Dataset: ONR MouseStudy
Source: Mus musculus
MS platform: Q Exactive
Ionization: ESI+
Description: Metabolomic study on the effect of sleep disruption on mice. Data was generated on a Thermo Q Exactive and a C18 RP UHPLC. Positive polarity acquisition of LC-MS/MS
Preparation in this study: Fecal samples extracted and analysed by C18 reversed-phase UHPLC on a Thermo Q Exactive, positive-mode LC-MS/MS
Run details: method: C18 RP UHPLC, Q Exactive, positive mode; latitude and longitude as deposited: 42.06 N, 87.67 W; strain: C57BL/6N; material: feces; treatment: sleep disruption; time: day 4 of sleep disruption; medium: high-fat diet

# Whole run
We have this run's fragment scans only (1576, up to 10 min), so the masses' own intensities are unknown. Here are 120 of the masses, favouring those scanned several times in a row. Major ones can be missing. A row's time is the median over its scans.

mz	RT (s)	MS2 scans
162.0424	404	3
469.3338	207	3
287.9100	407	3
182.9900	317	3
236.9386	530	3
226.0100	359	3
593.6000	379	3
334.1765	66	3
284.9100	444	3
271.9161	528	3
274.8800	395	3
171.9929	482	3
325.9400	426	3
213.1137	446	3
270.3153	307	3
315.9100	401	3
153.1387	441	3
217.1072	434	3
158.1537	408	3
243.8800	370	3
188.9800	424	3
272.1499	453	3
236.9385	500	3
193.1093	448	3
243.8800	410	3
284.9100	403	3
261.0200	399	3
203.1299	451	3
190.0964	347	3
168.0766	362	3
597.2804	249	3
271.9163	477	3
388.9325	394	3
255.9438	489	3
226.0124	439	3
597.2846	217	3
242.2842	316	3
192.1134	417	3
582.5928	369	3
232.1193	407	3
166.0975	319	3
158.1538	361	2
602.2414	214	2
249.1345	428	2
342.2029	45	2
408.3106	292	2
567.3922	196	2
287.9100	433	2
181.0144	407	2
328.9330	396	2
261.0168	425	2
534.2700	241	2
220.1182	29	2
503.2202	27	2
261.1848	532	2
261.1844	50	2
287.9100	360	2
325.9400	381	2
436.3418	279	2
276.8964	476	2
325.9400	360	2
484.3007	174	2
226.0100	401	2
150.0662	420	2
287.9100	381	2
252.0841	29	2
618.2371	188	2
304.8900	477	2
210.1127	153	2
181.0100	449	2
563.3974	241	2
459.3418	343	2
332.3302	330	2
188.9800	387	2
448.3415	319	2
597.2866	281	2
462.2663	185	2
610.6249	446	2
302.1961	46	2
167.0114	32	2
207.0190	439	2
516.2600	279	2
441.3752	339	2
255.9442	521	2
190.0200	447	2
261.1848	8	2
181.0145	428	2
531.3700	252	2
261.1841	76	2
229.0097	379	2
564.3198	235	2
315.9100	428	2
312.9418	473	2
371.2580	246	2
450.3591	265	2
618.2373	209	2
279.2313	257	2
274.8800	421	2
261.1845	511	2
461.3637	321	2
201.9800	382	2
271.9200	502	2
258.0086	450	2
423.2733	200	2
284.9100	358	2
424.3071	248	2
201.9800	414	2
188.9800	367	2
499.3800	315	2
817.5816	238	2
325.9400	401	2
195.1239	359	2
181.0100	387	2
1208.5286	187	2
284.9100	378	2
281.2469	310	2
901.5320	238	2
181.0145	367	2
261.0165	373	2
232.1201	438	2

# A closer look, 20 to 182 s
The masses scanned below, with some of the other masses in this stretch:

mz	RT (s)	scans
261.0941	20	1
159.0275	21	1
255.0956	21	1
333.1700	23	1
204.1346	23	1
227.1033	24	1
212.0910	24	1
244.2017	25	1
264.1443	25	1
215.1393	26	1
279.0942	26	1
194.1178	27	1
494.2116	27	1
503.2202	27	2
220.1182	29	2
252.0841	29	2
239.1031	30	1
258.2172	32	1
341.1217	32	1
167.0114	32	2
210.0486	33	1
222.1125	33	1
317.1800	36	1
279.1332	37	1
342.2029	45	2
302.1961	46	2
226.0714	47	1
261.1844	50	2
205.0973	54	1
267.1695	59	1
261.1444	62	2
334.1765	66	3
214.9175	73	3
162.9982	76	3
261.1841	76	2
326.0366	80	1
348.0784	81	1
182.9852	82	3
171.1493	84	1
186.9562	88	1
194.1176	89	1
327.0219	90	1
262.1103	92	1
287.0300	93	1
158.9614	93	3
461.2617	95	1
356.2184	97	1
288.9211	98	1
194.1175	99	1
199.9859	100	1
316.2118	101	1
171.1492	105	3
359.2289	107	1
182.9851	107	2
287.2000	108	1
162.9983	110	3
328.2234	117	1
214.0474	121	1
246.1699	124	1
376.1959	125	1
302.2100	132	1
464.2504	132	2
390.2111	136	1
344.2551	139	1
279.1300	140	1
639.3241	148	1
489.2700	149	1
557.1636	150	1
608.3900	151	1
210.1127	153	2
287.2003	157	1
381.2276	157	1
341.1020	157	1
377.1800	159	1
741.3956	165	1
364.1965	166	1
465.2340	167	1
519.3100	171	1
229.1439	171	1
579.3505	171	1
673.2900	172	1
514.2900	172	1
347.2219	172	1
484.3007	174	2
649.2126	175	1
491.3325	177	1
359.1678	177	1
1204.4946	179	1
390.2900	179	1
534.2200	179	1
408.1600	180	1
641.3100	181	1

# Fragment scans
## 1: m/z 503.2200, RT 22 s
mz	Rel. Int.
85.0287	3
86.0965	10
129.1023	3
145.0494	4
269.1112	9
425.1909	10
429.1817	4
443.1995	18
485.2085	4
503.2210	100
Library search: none. No formula scored well. Losses from the precursor: H2O to 485.2085, C2H4O2 to 443.1995. Fragments with one fitting formula: 86.0965 C5H12N+, 85.0287 C4H5O2+. Commonly read as 86.0965 (leucine or isoleucine immonium), though other structures fit.

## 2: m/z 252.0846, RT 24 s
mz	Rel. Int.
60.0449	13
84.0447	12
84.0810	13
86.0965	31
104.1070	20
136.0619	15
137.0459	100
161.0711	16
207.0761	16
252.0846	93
Ion formula probably C10H15NNaO5+. This ion alone may not settle the call.

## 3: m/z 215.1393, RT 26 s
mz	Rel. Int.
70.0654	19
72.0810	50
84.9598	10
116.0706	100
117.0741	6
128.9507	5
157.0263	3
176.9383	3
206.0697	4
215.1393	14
Valylproline, C10H18N2O3, [M+H]+, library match (level 2). SMILES CC(C)C(N)C(=O)N1CCCC1C(=O)O

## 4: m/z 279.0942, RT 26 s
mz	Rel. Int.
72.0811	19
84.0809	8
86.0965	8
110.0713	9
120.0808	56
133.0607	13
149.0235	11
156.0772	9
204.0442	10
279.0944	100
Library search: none. No formula scored well. Fragments with one fitting formula: 120.0808 C8H10N+, 86.0965 C5H12N+, 84.0809 C5H10N+, 72.0811 C4H10N+. Commonly read as 120.0808 (phenylalanine immonium), though other structures fit.

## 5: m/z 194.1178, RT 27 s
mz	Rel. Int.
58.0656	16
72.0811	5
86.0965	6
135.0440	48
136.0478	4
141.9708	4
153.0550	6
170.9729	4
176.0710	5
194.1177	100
C11H16NO2+; most likely C11H15NO2 as [M+H]+. No structure assigned. Confidence 0.90.

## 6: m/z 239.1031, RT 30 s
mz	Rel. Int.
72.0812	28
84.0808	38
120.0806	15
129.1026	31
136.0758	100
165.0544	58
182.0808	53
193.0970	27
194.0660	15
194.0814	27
Likely Gly-Tyr, NCC(=O)NC(Cc1ccc(O)cc1)C(=O)O or a close isomer (C11H14N2O4, [M+H]+). Confidence 0.73. Class: Carboxylic acids and derivatives.

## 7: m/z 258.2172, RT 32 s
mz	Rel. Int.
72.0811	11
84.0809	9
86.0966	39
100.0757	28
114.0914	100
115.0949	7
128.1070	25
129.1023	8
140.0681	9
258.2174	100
C13H28N3O2+; most likely C13H27N3O2 as [M+H]+. No structure assigned. Confidence 0.97.
Structure candidates for C13H27N3O2 [M+H]+, most likely first: CCCC(=O)NCCCCNCCCNC(C)=O (in silico) 0.07 | CC(=O)NCCCCCNCCCCNC(C)=O (in silico) 0.06 | CC(=O)NCCCCCNC(=O)CCCCCN (in silico) 0.03 | something else 0.84

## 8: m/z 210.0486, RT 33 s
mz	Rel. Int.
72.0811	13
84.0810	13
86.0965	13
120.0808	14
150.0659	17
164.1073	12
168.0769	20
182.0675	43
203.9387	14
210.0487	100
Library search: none. No formula scored well.

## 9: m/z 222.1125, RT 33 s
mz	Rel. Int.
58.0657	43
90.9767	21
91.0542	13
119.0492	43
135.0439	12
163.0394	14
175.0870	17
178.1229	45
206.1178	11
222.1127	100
Ion formula C12H16NO3+; adduct and structure open. Confidence 1.00.
Structure candidates for C12H16NO3 [M]+, most likely first: C[N+](C)(C)CC(=O)c1ccc(C(=O)O)cc1 (in silico) 0.09 | C[N+](C)(C)C(C(=O)O)C(=O)c1ccccc1 (in silico) 0.07 | something else 0.84

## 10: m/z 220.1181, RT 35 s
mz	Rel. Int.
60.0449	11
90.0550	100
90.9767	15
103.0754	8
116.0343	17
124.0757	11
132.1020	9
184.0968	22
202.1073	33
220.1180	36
Neutral formula C9H17NO5 ([M+H]+); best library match pantothenic acid, SMILES CC(C)(CO)C(O)C(=O)NCCC(=O)O.

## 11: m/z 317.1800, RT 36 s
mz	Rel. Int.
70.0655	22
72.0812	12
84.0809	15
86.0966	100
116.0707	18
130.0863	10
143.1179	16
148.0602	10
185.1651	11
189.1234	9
C13H25N4O5+; most likely C13H24N4O5 as [M+H]+. No structure assigned. Confidence 0.92.

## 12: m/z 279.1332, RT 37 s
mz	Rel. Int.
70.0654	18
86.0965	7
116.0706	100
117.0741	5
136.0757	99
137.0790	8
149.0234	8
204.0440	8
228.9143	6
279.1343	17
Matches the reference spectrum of tyrosyl-proline. Formula C14H18N2O4, ion [M+H]+, structure NC(Cc1ccc(O)cc1)C(=O)N1CCCC1C(=O)O. No standard was run, so an isomer is possible.

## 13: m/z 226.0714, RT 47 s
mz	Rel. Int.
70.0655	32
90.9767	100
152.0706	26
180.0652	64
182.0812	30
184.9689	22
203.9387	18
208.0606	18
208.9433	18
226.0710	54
C10H12NO5+; most likely C10H11NO5 as [M+H]+. No structure assigned. Confidence 0.94.

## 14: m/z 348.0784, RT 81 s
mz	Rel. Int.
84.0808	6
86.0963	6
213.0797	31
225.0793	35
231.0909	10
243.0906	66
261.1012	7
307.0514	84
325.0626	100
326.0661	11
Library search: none. No formula scored well. Fragments with one fitting formula: 86.0963 C5H12N+, 84.0808 C5H10N+.

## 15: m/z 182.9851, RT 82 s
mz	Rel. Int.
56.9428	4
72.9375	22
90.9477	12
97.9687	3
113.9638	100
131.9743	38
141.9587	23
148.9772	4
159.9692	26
Likely inorganic or metal-containing ion. Confidence 0.80.

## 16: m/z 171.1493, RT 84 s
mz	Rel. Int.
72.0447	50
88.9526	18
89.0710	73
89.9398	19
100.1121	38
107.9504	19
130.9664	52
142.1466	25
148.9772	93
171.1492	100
C9H19N2O+; most likely C9H18N2O as [M+H]+. No structure assigned.

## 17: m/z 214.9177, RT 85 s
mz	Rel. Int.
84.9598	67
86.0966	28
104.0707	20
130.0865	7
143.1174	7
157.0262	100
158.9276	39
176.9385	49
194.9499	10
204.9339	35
Likely inorganic or metal-containing ion. Confidence 0.80.

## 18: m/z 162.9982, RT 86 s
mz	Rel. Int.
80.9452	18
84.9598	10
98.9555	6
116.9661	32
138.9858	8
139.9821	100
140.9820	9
Likely inorganic or metal-containing ion. Confidence 0.80.

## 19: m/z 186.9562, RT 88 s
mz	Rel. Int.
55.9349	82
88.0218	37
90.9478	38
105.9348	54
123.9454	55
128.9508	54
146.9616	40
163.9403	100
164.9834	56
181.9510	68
Likely inorganic or metal-containing ion. Confidence 0.80.

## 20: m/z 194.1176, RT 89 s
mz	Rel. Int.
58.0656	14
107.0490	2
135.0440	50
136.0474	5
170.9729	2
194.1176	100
C11H16NO2+; most likely C11H16NO2 as [M]+. No structure assigned. Confidence 0.87.
Structure candidates for C11H16NO2 [M]+, most likely first: (4-carboxyphenyl)methyl-trimethylazanium, C[N+](C)(C)Cc1ccc(C(=O)O)cc1 0.57 | (3-carboxyphenyl)methyl-trimethylazanium, C[N+](C)(C)Cc1cccc(C(=O)O)c1 0.06 | something else 0.37

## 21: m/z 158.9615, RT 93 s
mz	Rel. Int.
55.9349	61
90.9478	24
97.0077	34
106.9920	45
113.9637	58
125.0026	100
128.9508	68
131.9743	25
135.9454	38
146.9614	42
Likely salt cluster ion. Confidence 0.80.

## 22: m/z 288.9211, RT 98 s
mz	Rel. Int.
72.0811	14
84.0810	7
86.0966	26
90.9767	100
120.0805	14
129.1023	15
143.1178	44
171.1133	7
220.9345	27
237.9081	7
Likely inorganic or metal-containing ion. A better scan would help confirm this. Confidence 0.78.

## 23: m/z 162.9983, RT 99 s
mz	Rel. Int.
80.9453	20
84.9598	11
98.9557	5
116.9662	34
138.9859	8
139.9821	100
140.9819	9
Likely inorganic or metal-containing ion. Confidence 0.80.

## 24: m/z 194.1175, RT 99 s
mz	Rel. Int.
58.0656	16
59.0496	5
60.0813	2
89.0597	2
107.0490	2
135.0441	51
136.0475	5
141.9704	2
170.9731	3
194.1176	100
C11H16NO2+; most likely C11H16NO2 as [M]+. No structure assigned. Confidence 0.86.
Structure candidates for C11H16NO2 [M]+, most likely first: (4-carboxyphenyl)methyl-trimethylazanium, C[N+](C)(C)Cc1ccc(C(=O)O)cc1 0.56 | (3-carboxyphenyl)methyl-trimethylazanium, C[N+](C)(C)Cc1cccc(C(=O)O)c1 0.06 | something else 0.38

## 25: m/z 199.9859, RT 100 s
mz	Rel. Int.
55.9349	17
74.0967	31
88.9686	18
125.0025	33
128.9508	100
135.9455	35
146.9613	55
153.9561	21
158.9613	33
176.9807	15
Likely inorganic or metal-containing ion. Confidence 0.80.

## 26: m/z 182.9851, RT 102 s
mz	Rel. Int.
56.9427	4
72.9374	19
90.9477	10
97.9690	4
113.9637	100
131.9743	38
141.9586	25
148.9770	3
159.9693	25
Likely inorganic or metal-containing ion. Confidence 0.80.

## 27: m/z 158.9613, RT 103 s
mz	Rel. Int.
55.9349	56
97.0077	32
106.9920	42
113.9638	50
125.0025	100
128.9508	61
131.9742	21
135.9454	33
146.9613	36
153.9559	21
Likely salt cluster ion. Confidence 0.80.

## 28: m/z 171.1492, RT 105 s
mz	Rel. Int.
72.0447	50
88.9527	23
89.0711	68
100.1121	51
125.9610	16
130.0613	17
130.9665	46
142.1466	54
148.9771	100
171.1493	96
C9H19N2O+; most likely C9H18N2O as [M+H]+. No structure assigned. Confidence 0.92.
Structure candidates for C9H18N2O [M+H]+, most likely first: 2-amino-N-cyclohexylpropanamide, CC(N)C(=O)NC1CCCCC1 0.20 | 1-Cyclohexyl-3-ethylurea, CCNC(=O)NC1CCCCC1 0.08 | something else 0.72

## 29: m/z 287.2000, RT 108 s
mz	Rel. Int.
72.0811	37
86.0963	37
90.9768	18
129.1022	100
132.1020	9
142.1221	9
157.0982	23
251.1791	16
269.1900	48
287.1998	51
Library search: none. No formula scored well. Losses from the precursor: H2O to 269.1900, 2 H2O to 251.1791. Fragments with one fitting formula: 86.0963 C5H12N+, 72.0811 C4H10N+. Commonly read as 86.0963 (leucine or isoleucine immonium), though other structures fit.

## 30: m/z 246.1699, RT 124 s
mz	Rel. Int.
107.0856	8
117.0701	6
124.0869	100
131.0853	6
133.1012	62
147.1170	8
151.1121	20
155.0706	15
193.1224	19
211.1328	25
C12H24NO4+; most likely C12H20O4 as [M+NH4]+. No structure assigned. Confidence 0.97.

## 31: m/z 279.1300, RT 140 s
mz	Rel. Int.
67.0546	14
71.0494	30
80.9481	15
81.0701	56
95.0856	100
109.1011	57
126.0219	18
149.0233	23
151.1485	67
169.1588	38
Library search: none. No formula scored well. Fragments with one fitting formula: 109.1011 C8H13+, 95.0856 C7H11+, 81.0701 C6H9+, 71.0494 C4H7O+, 67.0546 C5H7+.

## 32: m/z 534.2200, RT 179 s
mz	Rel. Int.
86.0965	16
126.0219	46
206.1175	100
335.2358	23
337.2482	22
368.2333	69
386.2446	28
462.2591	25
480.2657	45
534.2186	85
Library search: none. No formula scored well. Fragments with one fitting formula: 86.0965 C5H12N+. Commonly read as 86.0965 (leucine or isoleucine immonium), though other structures fit.

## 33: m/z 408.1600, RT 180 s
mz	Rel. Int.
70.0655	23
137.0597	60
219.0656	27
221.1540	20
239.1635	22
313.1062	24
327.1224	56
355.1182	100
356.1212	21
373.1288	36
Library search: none. No formula scored well. Fragments with one fitting formula: 70.0655 C4H8N+. Commonly read as 70.0655 (proline immonium), though other structures fit.

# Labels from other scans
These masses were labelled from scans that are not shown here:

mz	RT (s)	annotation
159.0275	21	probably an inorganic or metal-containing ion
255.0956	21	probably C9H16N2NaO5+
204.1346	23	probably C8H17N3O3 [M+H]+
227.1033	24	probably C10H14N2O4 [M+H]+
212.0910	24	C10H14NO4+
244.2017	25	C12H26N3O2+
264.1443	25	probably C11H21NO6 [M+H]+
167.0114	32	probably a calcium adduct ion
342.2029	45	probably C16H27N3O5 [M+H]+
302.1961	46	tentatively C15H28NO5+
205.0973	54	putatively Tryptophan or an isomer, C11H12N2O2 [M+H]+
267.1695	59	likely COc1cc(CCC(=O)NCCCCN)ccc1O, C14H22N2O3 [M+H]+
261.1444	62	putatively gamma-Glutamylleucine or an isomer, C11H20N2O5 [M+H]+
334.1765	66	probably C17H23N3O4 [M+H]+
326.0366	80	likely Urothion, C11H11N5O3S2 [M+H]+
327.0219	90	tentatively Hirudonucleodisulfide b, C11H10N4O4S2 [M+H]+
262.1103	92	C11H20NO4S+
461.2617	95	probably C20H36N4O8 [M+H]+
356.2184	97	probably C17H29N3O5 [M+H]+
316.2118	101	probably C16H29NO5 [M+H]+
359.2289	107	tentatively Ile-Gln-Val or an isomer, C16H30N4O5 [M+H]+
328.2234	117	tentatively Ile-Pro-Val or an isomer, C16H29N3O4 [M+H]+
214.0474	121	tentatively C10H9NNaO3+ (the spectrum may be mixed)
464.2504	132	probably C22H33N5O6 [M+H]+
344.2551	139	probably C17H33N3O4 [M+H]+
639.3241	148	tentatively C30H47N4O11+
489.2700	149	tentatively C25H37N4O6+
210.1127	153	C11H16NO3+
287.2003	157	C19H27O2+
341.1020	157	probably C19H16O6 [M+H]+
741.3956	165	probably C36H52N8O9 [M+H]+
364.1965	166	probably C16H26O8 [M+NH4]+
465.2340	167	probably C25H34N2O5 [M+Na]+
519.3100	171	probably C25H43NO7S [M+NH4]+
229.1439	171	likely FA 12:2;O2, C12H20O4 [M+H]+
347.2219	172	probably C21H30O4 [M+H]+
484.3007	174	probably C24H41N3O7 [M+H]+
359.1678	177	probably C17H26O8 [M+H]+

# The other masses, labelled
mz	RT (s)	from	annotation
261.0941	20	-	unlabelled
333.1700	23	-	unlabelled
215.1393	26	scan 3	putatively Valylproline, C10H18N2O3 [M+H]+
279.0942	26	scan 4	unlabelled
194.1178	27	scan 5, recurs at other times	probably C11H15NO2 [M+H]+ (perhaps background, or a peak's tail)
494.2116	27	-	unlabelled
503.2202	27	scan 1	unlabelled
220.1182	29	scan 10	putatively pantothenic acid, C9H17NO5 [M+H]+
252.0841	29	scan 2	tentatively C10H15NNaO5+
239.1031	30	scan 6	likely Gly-Tyr or an isomer, C11H14N2O4 [M+H]+
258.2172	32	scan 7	probably C13H27N3O2 [M+H]+
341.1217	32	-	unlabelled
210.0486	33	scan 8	unlabelled
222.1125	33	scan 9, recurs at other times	C12H16NO3+ (perhaps background, or a peak's tail)
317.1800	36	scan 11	probably C13H24N4O5 [M+H]+
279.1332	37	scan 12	putatively tyrosyl-proline, C14H18N2O4 [M+H]+
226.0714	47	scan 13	probably C10H11NO5 [M+H]+
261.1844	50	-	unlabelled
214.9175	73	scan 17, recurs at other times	probably an inorganic or metal-containing ion (perhaps background, or a peak's tail)
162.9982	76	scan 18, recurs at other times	probably an inorganic or metal-containing ion (perhaps background, or a peak's tail)
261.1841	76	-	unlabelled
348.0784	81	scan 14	unlabelled
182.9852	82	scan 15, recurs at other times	probably an inorganic or metal-containing ion (perhaps background, or a peak's tail)
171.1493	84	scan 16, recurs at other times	probably C9H18N2O [M+H]+ (perhaps background, or a peak's tail)
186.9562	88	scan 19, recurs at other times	probably an inorganic or metal-containing ion (perhaps background, or a peak's tail)
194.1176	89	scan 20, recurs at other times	probably C11H16NO2 [M]+ (perhaps background, or a peak's tail)
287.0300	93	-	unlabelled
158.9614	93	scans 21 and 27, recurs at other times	probably a salt cluster ion (perhaps background, or a peak's tail)
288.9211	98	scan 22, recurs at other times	probably an inorganic or metal-containing ion (perhaps background, or a peak's tail)
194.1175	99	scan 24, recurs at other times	probably C11H16NO2 [M]+ (perhaps background, or a peak's tail)
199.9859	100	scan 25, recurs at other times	probably an inorganic or metal-containing ion (perhaps background, or a peak's tail)
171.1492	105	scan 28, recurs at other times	probably C9H18N2O [M+H]+ (perhaps background, or a peak's tail)
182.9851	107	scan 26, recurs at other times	probably an inorganic or metal-containing ion (perhaps background, or a peak's tail)
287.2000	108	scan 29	unlabelled
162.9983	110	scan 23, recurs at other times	probably an inorganic or metal-containing ion (perhaps background, or a peak's tail)
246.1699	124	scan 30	probably C12H20O4 [M+NH4]+
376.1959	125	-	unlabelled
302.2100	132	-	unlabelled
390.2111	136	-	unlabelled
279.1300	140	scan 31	unlabelled
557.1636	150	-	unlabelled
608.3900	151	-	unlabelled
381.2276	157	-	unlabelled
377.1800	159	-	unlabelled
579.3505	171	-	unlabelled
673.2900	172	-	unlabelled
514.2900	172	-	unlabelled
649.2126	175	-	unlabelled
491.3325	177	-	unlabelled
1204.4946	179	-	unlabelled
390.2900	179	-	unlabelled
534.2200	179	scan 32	unlabelled
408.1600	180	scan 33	unlabelled
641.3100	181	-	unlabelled